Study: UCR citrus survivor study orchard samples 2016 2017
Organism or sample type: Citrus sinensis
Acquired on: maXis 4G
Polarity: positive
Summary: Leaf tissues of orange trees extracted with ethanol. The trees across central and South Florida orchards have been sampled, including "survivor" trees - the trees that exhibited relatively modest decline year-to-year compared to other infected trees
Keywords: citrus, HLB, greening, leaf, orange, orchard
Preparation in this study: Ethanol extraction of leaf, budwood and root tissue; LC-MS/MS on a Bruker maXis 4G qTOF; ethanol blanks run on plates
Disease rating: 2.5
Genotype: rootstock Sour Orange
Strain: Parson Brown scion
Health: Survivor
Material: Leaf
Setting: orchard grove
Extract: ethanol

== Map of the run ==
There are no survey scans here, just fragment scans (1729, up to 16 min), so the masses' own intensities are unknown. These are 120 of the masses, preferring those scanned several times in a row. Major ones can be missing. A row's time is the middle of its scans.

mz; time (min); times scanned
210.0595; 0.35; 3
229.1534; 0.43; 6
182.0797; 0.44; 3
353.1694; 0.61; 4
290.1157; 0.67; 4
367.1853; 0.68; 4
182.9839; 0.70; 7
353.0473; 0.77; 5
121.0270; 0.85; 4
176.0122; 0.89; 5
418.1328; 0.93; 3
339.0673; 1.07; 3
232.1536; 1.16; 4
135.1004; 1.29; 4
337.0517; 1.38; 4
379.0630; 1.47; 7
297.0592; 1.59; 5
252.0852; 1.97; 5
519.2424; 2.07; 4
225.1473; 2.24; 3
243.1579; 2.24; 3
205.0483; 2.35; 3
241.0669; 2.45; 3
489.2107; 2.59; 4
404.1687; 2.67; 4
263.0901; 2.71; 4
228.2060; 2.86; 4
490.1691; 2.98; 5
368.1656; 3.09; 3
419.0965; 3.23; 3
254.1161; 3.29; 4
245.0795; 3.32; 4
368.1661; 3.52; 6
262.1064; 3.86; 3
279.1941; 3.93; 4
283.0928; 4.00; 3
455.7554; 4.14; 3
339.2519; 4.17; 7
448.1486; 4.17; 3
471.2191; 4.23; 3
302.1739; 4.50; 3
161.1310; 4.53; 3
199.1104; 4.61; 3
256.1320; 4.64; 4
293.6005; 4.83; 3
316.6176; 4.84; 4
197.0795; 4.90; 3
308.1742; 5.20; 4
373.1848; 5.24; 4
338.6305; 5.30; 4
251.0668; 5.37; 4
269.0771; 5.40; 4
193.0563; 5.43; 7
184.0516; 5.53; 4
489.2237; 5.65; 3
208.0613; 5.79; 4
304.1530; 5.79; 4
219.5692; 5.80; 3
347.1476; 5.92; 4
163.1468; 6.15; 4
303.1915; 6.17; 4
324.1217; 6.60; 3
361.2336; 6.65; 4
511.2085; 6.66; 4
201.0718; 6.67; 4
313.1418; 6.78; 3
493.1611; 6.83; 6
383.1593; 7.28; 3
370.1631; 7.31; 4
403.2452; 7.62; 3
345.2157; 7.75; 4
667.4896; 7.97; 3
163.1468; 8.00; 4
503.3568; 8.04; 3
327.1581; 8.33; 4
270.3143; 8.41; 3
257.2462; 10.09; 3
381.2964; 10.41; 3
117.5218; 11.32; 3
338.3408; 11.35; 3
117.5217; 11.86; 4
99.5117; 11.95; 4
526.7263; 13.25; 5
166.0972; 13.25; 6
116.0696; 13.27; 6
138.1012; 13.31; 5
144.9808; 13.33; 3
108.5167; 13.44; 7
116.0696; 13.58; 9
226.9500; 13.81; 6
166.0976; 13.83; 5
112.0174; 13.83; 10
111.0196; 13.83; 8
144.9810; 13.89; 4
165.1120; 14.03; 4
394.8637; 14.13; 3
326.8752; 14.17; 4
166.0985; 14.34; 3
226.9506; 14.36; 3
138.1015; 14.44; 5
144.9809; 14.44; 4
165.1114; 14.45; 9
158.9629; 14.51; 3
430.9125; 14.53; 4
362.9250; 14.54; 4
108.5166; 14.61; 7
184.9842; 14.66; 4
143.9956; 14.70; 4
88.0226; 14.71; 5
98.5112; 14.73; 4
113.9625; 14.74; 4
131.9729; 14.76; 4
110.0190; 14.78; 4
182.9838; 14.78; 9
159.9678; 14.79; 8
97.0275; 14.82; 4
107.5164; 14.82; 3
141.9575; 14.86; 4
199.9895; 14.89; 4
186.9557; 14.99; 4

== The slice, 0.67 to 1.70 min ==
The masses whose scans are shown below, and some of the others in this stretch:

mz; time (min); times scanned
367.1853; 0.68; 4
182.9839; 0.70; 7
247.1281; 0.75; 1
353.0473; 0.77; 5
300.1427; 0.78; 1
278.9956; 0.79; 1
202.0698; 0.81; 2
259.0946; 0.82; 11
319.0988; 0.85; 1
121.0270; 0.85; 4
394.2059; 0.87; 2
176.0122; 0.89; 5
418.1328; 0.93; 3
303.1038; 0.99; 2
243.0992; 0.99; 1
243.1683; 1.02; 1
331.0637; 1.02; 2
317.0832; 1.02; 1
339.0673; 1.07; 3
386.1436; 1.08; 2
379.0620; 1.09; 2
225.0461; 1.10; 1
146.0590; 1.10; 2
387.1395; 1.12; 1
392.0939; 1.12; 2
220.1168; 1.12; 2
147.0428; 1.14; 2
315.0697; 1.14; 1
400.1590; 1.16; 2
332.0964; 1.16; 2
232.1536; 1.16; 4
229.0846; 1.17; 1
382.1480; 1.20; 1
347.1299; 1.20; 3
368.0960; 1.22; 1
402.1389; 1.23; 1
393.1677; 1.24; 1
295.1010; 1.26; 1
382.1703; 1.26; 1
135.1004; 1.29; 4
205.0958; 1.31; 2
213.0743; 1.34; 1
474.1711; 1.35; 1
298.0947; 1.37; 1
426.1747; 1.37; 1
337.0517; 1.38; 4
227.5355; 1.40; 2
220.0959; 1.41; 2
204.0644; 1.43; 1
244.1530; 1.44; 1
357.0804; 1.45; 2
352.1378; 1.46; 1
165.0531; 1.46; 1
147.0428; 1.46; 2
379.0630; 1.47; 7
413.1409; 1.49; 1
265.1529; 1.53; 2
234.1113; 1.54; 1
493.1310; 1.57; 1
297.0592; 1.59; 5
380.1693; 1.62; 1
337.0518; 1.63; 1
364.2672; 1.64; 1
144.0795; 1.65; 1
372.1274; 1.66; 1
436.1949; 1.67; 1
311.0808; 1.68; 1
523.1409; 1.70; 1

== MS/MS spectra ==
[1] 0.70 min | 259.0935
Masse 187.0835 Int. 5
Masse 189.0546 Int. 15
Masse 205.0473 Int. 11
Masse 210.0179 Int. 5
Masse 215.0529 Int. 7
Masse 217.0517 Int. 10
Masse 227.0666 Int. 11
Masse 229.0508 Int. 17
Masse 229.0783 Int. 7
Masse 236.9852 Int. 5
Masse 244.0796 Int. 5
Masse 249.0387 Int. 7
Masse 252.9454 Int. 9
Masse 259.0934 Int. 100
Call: Best ion formula, uncertain: C13H16NaO4+.

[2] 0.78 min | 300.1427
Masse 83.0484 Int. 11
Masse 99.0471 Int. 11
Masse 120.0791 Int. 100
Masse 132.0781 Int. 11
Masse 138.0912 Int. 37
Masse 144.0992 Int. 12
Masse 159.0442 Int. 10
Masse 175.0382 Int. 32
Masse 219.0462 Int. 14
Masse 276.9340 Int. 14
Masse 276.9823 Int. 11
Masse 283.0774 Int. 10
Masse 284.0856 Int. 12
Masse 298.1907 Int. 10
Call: Likely formula C14H21NO6 ([M+H]+, ion C14H22NO6+). This scan alone may not settle the call.
Assigned peaks: 83.0484 C5H7O+; 120.0791 C8H10N+; 138.0912 C8H12NO+

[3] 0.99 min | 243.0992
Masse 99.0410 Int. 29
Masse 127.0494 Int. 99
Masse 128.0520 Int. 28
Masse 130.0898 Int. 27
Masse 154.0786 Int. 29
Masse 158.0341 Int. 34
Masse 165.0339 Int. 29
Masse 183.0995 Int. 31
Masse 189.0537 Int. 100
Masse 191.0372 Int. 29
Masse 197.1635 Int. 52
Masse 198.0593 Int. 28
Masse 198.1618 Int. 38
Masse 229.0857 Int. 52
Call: Ion formula C15H15O3+; adduct and structure open. This scan alone may not settle the call.

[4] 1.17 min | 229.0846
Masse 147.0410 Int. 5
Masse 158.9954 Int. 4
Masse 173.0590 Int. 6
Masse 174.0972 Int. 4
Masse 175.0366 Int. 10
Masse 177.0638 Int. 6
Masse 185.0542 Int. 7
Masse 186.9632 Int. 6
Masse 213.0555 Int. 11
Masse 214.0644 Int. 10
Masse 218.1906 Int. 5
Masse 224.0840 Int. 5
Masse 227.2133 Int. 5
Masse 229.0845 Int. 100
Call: Ion formula C14H13O3+; adduct and structure open. This scan alone may not settle the call.

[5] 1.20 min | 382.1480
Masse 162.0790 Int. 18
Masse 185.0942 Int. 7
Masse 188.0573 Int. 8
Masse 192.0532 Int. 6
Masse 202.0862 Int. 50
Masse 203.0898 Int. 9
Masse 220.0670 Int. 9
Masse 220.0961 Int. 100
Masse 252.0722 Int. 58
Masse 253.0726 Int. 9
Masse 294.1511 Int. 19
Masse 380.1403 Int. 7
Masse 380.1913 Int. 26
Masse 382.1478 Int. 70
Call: Best ion formula, uncertain: C18H24NO8+. Another ion of the same compound would help confirm this.
Assigned peaks: 185.0942 C13H13O+; 202.0862 C12H12NO2+; 220.0961 C12H14NO3+; 382.1478 C18H24NO8+ precursor

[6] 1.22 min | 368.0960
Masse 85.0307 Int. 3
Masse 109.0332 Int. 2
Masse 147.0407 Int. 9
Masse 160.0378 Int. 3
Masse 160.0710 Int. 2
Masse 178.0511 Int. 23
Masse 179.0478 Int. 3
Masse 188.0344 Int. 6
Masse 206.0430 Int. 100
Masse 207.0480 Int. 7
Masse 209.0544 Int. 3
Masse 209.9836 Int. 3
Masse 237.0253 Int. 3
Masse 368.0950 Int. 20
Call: Likely formula C16H17NO9 ([M+H]+, ion C16H18NO9+). This scan alone may not settle the call.
Possible structures for C16H17NO9 [M+H]+ (probability): Xanthurenate-8-O-glucoside, O=C(O)c1cc(O)c2cccc(OC3OC(CO)C(O)C(O)C3O)c2n1, p=16%; O=C(O)c1cc(OC2OC(CO)C(O)C(O)C2O)c2cccc(O)c2n1, p=3%; not listed, p=81%
Assigned peaks: 206.0430 C10H8NO4+; 368.0950 C16H18NO9+ precursor

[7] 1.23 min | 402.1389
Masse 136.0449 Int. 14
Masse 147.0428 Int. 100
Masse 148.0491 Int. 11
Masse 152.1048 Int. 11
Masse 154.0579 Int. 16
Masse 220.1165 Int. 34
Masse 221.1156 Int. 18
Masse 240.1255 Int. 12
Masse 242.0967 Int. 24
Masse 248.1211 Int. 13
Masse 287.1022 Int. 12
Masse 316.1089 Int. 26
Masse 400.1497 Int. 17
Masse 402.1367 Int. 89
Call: Likely formula C17H23NO10 ([M+H]+, ion C17H24NO10+). This scan alone may not settle the call.
Possible structures for C17H23NO10 [M+H]+ (probability): CC(C)(OC1OC(COC(=O)c2cc(N)ccc2O)C(O)C(O)C1O)C(=O)O (in silico), p=12%; not listed, p=88%
Assigned peaks: 147.0428 C9H7O2+; 152.1048 C9H14NO+; 220.1165 C9H18NO5+; 221.1156 C13H17O3+; 402.1367 C17H24NO10+ precursor

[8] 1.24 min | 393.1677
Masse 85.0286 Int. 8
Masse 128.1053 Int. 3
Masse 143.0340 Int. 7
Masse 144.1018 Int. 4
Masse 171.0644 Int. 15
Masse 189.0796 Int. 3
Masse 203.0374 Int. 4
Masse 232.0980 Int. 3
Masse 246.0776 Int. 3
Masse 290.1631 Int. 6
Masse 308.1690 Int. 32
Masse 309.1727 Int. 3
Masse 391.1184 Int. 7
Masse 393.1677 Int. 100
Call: Small ions: 144.1018 C7H14NO2+, 85.0286 C4H5O2+.

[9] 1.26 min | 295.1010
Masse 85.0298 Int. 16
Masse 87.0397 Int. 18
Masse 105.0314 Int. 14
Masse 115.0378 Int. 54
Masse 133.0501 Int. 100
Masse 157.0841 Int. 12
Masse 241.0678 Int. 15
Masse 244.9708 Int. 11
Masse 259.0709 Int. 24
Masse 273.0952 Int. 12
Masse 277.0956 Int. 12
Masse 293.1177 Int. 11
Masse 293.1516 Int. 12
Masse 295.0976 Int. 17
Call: Ion formula C11H19O9+; adduct and structure open. This scan alone may not settle the call.

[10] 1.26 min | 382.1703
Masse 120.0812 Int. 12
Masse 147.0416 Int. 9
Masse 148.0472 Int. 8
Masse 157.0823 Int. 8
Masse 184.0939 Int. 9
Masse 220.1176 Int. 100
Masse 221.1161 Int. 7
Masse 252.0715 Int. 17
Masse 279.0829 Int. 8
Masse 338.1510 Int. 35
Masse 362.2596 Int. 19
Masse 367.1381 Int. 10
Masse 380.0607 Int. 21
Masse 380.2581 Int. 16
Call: [M+H]+ of C16H23N5O6; a weak lead is Zeatin-o-glucoside, CC(=CCNc1ncnc2nc[nH]c12)COC1OC(CO)C(O)C(O)C1O or something close to it. This scan alone may not settle the call.
Assigned peaks: 120.0812 C8H10N+; 220.1176 C10H14N5O+; 221.1161 C13H17O3+; 252.0715 C9H10N5O4+

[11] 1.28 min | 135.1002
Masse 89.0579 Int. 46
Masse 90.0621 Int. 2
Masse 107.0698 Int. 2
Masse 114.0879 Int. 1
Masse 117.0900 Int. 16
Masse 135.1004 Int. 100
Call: Likely 2-(2-Ethoxyethoxy)ethanol, CCOCCOCCO (C6H14O3, [M+H]+).
Possible structures for C6H14O3 [M+H]+ (probability): 2-(2-Ethoxyethoxy)ethanol, CCOCCOCCO, p=80%; not listed, p=20%
Assigned peaks: 89.0579 C4H9O2+ (loss of C2H6O); 107.0698 C4H11O3+ (loss of C2H4); 117.0900 C6H13O2+ (loss of H2O); 135.1004 C6H15O3+ precursor

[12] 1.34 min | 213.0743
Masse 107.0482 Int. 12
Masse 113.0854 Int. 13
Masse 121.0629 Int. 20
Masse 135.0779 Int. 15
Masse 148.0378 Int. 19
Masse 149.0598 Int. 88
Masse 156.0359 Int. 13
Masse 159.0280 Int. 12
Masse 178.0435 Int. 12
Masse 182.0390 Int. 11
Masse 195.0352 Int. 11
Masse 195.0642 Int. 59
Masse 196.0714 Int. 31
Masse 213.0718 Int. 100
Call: Best ion formula, uncertain: C10H13O5+. This scan alone may not settle the call.
Assigned peaks: 107.0482 C7H7O+; 121.0629 C8H9O+ (loss of C2H4O4); 135.0779 C9H11O+ (loss of CH2O4); 149.0598 C9H9O2+ (loss of CH2O2 + H2O); 159.0280 C6H7O5+ (loss of C4H6); 195.0642 C10H11O4+ (loss of H2O); 213.0718 C10H13O5+ precursor

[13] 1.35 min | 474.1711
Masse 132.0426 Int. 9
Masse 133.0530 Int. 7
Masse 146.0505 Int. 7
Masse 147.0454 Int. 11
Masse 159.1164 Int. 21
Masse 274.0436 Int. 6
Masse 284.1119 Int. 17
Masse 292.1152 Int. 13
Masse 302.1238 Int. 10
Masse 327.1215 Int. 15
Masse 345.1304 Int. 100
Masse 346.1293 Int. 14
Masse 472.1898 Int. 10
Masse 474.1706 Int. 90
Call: [M+H]+ of C20H23N7O7; best candidate, uncertain: Folinic acid, Nc1nc(=O)c2c([nH]1)NCC(CNc1ccc(C(=O)NC(CCC(=O)O)C(=O)O)cc1)N2C=O. Class: Carboxylic acids and derivatives. This scan alone may not settle the call.
Possible structures for C20H23N7O7 [M+H]+ (probability): Folinic acid, Nc1nc(=O)c2c([nH]1)NCC(CNc1ccc(C(=O)NC(CCC(=O)O)C(=O)O)cc1)N2C=O, p=68%; CN1C(=O)c2nc(N)nc(=O)n2CC1CNc1ccc(C(=O)NC(CCC(=O)O)C(=O)O)cc1, p=4%; 10-Formyltetrahydrofolate, Nc1nc2c(c(=O)[nH]1)NC(CN(C=O)c1ccc(C(=O)NC(CCC(=O)O)C(=O)O)cc1)CN2, p=3%; not listed, p=25%
Assigned peaks: 132.0426 C8H6NO+; 159.1164 C12H15+; 274.0436 C12H8N3O5+; 346.1293 C19H16N5O2+; 474.1706 C20H24N7O7+ precursor

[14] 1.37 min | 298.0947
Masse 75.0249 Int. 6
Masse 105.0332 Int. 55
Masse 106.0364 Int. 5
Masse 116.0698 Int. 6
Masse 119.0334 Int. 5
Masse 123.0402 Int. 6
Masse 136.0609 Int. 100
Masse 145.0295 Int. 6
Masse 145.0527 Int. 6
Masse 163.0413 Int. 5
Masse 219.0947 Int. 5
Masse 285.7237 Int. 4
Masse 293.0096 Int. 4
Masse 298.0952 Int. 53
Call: Likely 5'-methylthioadenosine, CSCC1OC(n2cnc3c(N)ncnc32)C(O)C1O (C11H15N5O3S, [M+H]+).
Possible structures for C11H15N5O3S [M+H]+ (probability): 5'-methylthioadenosine, CSCC1OC(n2cnc3c(N)ncnc32)C(O)C1O, p=75%; not listed, p=25%
Assigned peaks: 75.0249 C3H7S+; 105.0332 C7H5O+; 116.0698 C5H10NO2+; 119.0334 C5H3N4+; 136.0609 C5H6N5+ protonated adenine; 145.0295 C6H9O2S+; 145.0527 C4H9N4S+; 163.0413 C6H11O3S+ from *C1OC(CSC)C(O)C1O; 298.0952 C11H16N5O3S+ precursor

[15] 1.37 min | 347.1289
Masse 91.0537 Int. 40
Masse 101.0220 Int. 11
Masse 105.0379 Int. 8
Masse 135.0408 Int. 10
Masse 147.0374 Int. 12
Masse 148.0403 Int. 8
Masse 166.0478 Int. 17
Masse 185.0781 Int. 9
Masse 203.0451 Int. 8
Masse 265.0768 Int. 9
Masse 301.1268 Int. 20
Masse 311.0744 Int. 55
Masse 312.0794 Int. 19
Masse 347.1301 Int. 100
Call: Small ions: 91.0537 C7H7+.

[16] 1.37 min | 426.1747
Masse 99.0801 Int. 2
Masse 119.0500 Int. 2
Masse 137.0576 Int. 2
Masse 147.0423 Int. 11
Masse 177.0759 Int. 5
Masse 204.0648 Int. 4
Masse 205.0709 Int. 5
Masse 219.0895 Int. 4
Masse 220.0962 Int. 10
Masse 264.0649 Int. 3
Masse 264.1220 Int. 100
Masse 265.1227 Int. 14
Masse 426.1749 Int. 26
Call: Likely formula C20H27NO9 ([M+H]+, ion C20H28NO9+).
Assigned peaks: 147.0423 C9H7O2+; 220.0962 C12H14NO3+; 264.1220 C14H18NO4+; 426.1749 C20H28NO9+ precursor

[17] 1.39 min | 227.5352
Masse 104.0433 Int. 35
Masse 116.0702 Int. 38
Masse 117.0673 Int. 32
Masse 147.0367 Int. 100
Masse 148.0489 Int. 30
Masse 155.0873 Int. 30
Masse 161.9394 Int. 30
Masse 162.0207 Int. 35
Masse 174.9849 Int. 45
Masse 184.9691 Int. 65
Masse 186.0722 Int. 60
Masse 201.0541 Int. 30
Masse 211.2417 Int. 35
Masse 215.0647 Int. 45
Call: Unassigned.

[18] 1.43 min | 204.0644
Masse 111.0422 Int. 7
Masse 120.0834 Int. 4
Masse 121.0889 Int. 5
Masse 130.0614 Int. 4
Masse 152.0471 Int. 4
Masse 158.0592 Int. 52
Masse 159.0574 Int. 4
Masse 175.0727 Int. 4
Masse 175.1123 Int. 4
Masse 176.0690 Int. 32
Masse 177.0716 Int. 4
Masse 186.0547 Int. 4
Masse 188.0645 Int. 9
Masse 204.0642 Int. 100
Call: Likely formula C11H9NO3 ([M+H]+, ion C11H10NO3+).
Assigned peaks: 111.0422 C6H7O2+ (loss of C5H3NO); 158.0592 C10H8NO+ (loss of CH2O2); 176.0690 C10H10NO2+ (loss of CO); 186.0547 C11H8NO2+ (loss of H2O); 204.0642 C11H10NO3+ precursor

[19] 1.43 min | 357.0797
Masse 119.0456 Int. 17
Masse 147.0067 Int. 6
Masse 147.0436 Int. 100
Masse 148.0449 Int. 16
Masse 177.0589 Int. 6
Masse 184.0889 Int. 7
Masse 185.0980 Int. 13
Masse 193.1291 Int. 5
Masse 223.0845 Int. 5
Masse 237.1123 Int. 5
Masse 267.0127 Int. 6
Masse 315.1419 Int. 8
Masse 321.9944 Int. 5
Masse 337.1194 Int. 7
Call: Best ion formula, uncertain: C15H17O10+. Another ion of the same compound would help confirm this.
Assigned peaks: 147.0436 C9H7O2+; 267.0127 C11H7O8+ (loss of C4H10O2)

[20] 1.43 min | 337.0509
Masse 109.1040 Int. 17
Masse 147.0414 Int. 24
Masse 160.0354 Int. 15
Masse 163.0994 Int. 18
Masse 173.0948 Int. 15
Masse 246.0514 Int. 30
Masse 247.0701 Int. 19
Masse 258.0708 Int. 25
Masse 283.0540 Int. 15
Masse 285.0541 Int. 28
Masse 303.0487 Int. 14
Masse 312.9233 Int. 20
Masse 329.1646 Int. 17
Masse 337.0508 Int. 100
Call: Best ion formula, uncertain: C13H14NaO9+. Another ion of the same compound would help confirm this.

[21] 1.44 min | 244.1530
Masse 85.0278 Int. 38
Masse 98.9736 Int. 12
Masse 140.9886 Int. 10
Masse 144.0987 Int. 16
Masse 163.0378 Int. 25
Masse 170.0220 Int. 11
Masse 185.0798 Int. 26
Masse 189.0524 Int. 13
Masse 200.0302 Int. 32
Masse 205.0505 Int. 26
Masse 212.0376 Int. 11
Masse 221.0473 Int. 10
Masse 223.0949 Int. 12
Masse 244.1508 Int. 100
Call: Best ion formula, uncertain: C12H22NO4+. This scan alone may not settle the call.

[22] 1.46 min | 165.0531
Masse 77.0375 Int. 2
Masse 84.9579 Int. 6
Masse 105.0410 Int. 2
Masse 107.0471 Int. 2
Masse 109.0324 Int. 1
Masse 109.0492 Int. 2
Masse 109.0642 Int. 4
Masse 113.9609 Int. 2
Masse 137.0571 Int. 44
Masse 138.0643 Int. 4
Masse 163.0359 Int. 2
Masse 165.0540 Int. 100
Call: Ion formula C9H9O3+; adduct and structure open.
Assigned peaks: 77.0375 C6H5+ (loss of C3H4O3); 107.0471 C7H7O+ (loss of C2H2O2); 109.0642 C7H9O+ (loss of C2O2); 137.0571 C8H9O2+ (loss of CO); 165.0540 C9H9O3+ precursor

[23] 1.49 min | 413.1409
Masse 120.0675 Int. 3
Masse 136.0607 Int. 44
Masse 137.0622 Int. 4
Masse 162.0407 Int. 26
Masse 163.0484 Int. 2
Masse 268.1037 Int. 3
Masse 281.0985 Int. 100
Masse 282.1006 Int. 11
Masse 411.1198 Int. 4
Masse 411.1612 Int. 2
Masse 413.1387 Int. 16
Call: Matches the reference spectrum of N6-Threonylcarbamoyladenosine. Formula C15H20N6O8, ion [M+H]+, structure CC(O)C(NC(=O)Nc1ncnc2c1ncn2C1OC(CO)C(O)C1O)C(=O)O.
Assigned peaks: 136.0607 C5H6N5+ protonated adenine; 413.1387 C15H21N6O8+ precursor

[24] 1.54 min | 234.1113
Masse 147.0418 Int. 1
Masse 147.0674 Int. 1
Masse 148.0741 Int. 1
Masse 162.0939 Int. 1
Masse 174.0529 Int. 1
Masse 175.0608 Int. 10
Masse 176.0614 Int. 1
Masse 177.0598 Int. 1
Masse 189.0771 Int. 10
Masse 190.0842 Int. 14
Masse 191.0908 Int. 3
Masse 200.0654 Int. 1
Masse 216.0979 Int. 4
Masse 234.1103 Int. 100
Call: Ion formula C13H16NO3+; adduct and structure open. Class: Quinolines and derivatives.
Assigned peaks: 147.0418 C9H7O2+ (loss of C4H9NO); 148.0741 C9H10NO+ (loss of C4H6O2); 174.0529 C10H8NO2+ (loss of C3H8O); 190.0842 C11H12NO2+ (loss of C2H4O); 234.1103 C13H16NO3+ precursor

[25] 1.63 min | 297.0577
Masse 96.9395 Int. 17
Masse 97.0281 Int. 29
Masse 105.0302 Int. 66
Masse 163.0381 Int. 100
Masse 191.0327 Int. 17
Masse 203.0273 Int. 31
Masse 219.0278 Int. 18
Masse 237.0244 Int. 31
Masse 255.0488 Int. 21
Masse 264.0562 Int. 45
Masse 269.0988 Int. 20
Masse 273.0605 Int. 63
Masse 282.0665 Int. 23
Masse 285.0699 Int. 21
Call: Best ion formula, uncertain: C13H13O8+. This scan alone may not settle the call. Some main peaks are unassigned, so the spectrum may be mixed.

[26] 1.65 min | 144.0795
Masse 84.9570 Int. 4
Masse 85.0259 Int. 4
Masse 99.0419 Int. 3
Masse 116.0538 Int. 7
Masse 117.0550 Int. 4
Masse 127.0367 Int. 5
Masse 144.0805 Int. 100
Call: Best ion formula, uncertain: C10H10N+. This scan alone may not settle the call.

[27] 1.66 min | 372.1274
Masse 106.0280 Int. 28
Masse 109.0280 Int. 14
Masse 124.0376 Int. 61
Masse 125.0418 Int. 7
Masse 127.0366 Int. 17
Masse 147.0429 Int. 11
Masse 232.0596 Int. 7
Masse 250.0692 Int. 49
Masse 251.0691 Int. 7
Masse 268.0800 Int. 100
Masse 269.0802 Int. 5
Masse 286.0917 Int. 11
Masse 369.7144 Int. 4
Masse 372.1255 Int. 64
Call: Likely formula C16H21NO9 ([M+H]+, ion C16H22NO9+).
Possible structures for C16H21NO9 [M+H]+ (probability): CC(C)(OC1OC(COC(=O)c2cccnc2)C(O)C(O)C1O)C(=O)O (in silico), p=13%; not listed, p=87%
Assigned peaks: 106.0280 C6H4NO+; 109.0280 C6H5O2+; 124.0376 C6H6NO2+; 127.0366 C6H7O3+; 147.0429 C9H7O2+; 250.0692 C12H12NO5+; 268.0800 C12H14NO6+; 286.0917 C12H16NO7+ (loss of C4H6O2); 372.1255 C16H22NO9+ precursor

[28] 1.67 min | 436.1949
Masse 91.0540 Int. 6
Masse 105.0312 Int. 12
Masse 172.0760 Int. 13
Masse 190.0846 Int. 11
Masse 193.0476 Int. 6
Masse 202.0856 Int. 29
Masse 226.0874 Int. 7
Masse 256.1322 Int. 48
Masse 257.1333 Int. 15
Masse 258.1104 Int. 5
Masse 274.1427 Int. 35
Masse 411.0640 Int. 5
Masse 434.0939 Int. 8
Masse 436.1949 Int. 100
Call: Likely formula C22H29NO8 ([M+H]+, ion C22H30NO8+). Class: Quinolines and derivatives.
Assigned peaks: 91.0540 C7H7+; 105.0312 C7H5O+; 190.0846 C11H12NO2+; 193.0476 C10H9O4+; 202.0856 C12H12NO2+; 256.1322 C16H18NO2+; 258.1104 C15H16NO3+; 274.1427 C16H20NO3+; 436.1949 C22H30NO8+ precursor

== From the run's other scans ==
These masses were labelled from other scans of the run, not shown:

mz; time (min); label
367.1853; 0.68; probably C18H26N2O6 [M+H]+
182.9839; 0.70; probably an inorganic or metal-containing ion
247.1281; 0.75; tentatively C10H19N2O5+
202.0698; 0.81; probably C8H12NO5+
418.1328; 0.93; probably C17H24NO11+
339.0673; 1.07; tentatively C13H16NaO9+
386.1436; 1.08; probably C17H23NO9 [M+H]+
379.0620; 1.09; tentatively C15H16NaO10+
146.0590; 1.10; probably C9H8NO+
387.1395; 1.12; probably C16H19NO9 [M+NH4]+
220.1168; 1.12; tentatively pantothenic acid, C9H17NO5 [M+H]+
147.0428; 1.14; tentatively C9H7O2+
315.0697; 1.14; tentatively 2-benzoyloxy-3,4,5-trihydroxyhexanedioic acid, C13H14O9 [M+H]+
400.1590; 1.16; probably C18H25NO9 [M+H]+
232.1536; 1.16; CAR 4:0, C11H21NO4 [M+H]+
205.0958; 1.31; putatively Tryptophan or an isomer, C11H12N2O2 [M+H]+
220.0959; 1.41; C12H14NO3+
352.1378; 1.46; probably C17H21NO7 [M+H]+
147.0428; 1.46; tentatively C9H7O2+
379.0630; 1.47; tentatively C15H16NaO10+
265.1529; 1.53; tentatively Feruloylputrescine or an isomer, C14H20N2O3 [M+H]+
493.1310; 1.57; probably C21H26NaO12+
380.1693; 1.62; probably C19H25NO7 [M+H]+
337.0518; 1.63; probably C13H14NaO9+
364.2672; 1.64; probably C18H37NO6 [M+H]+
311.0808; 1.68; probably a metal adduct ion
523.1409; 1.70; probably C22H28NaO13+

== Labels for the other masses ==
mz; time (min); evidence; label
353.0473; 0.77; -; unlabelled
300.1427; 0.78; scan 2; probably C14H21NO6 [M+H]+
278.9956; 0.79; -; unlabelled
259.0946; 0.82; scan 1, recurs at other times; tentatively C13H16NaO4+ (perhaps background, or a peak's tail)
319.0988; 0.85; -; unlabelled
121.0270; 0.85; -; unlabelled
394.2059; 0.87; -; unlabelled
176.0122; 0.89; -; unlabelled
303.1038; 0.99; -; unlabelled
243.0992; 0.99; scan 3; probably C15H15O3+
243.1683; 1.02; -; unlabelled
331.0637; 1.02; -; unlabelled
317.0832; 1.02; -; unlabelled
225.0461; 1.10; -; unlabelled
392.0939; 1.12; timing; probably [M+Na]+ of the molecule that gives 387.1395 (C16H19NO9)
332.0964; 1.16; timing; probably [M+NH4]+ of the molecule that gives 315.0697 (C13H14O9)
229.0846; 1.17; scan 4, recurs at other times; probably C14H13O3+ (perhaps background, or a peak's tail)
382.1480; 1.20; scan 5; tentatively C18H24NO8+
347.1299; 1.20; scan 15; unlabelled
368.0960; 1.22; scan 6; probably C16H17NO9 [M+H]+
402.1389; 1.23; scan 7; probably C17H23NO10 [M+H]+
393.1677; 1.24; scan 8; unlabelled
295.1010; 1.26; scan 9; probably C11H19O9+
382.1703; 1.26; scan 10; tentatively Zeatin-o-glucoside or an isomer, C16H23N5O6 [M+H]+
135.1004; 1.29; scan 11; likely 2-(2-Ethoxyethoxy)ethanol, C6H14O3 [M+H]+, usually a lab contaminant
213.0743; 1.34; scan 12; tentatively C10H13O5+
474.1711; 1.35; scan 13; tentatively Folinic acid, C20H23N7O7 [M+H]+
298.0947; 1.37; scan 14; likely 5'-methylthioadenosine, C11H15N5O3S [M+H]+
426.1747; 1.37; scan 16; probably C20H27NO9 [M+H]+
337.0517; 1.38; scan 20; tentatively C13H14NaO9+
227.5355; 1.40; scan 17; unlabelled
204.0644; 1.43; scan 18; probably C11H9NO3 [M+H]+
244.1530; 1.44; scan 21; tentatively C12H22NO4+
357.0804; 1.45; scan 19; tentatively C15H17O10+
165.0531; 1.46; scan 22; C9H9O3+
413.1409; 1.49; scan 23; putatively N6-Threonylcarbamoyladenosine, C15H20N6O8 [M+H]+
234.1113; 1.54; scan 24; C13H16NO3+
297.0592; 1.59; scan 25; tentatively C13H13O8+ (the spectrum may be mixed)
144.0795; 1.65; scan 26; tentatively C10H10N+
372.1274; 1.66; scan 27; probably C16H21NO9 [M+H]+
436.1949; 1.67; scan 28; probably C22H29NO8 [M+H]+

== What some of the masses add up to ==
- At 1.12 min, 2 masses probably come from one molecule, C16H19NO9: 387.1395 [M+NH4]+ and 392.0939 [M+Na]+.
- At 1.14 min, 2 masses probably come from one molecule, tentatively 2-benzoyloxy-3,4,5-trihydroxyhexanedioic acid (C13H14O9): 315.0697 [M+H]+ and 332.0964 [M+NH4]+.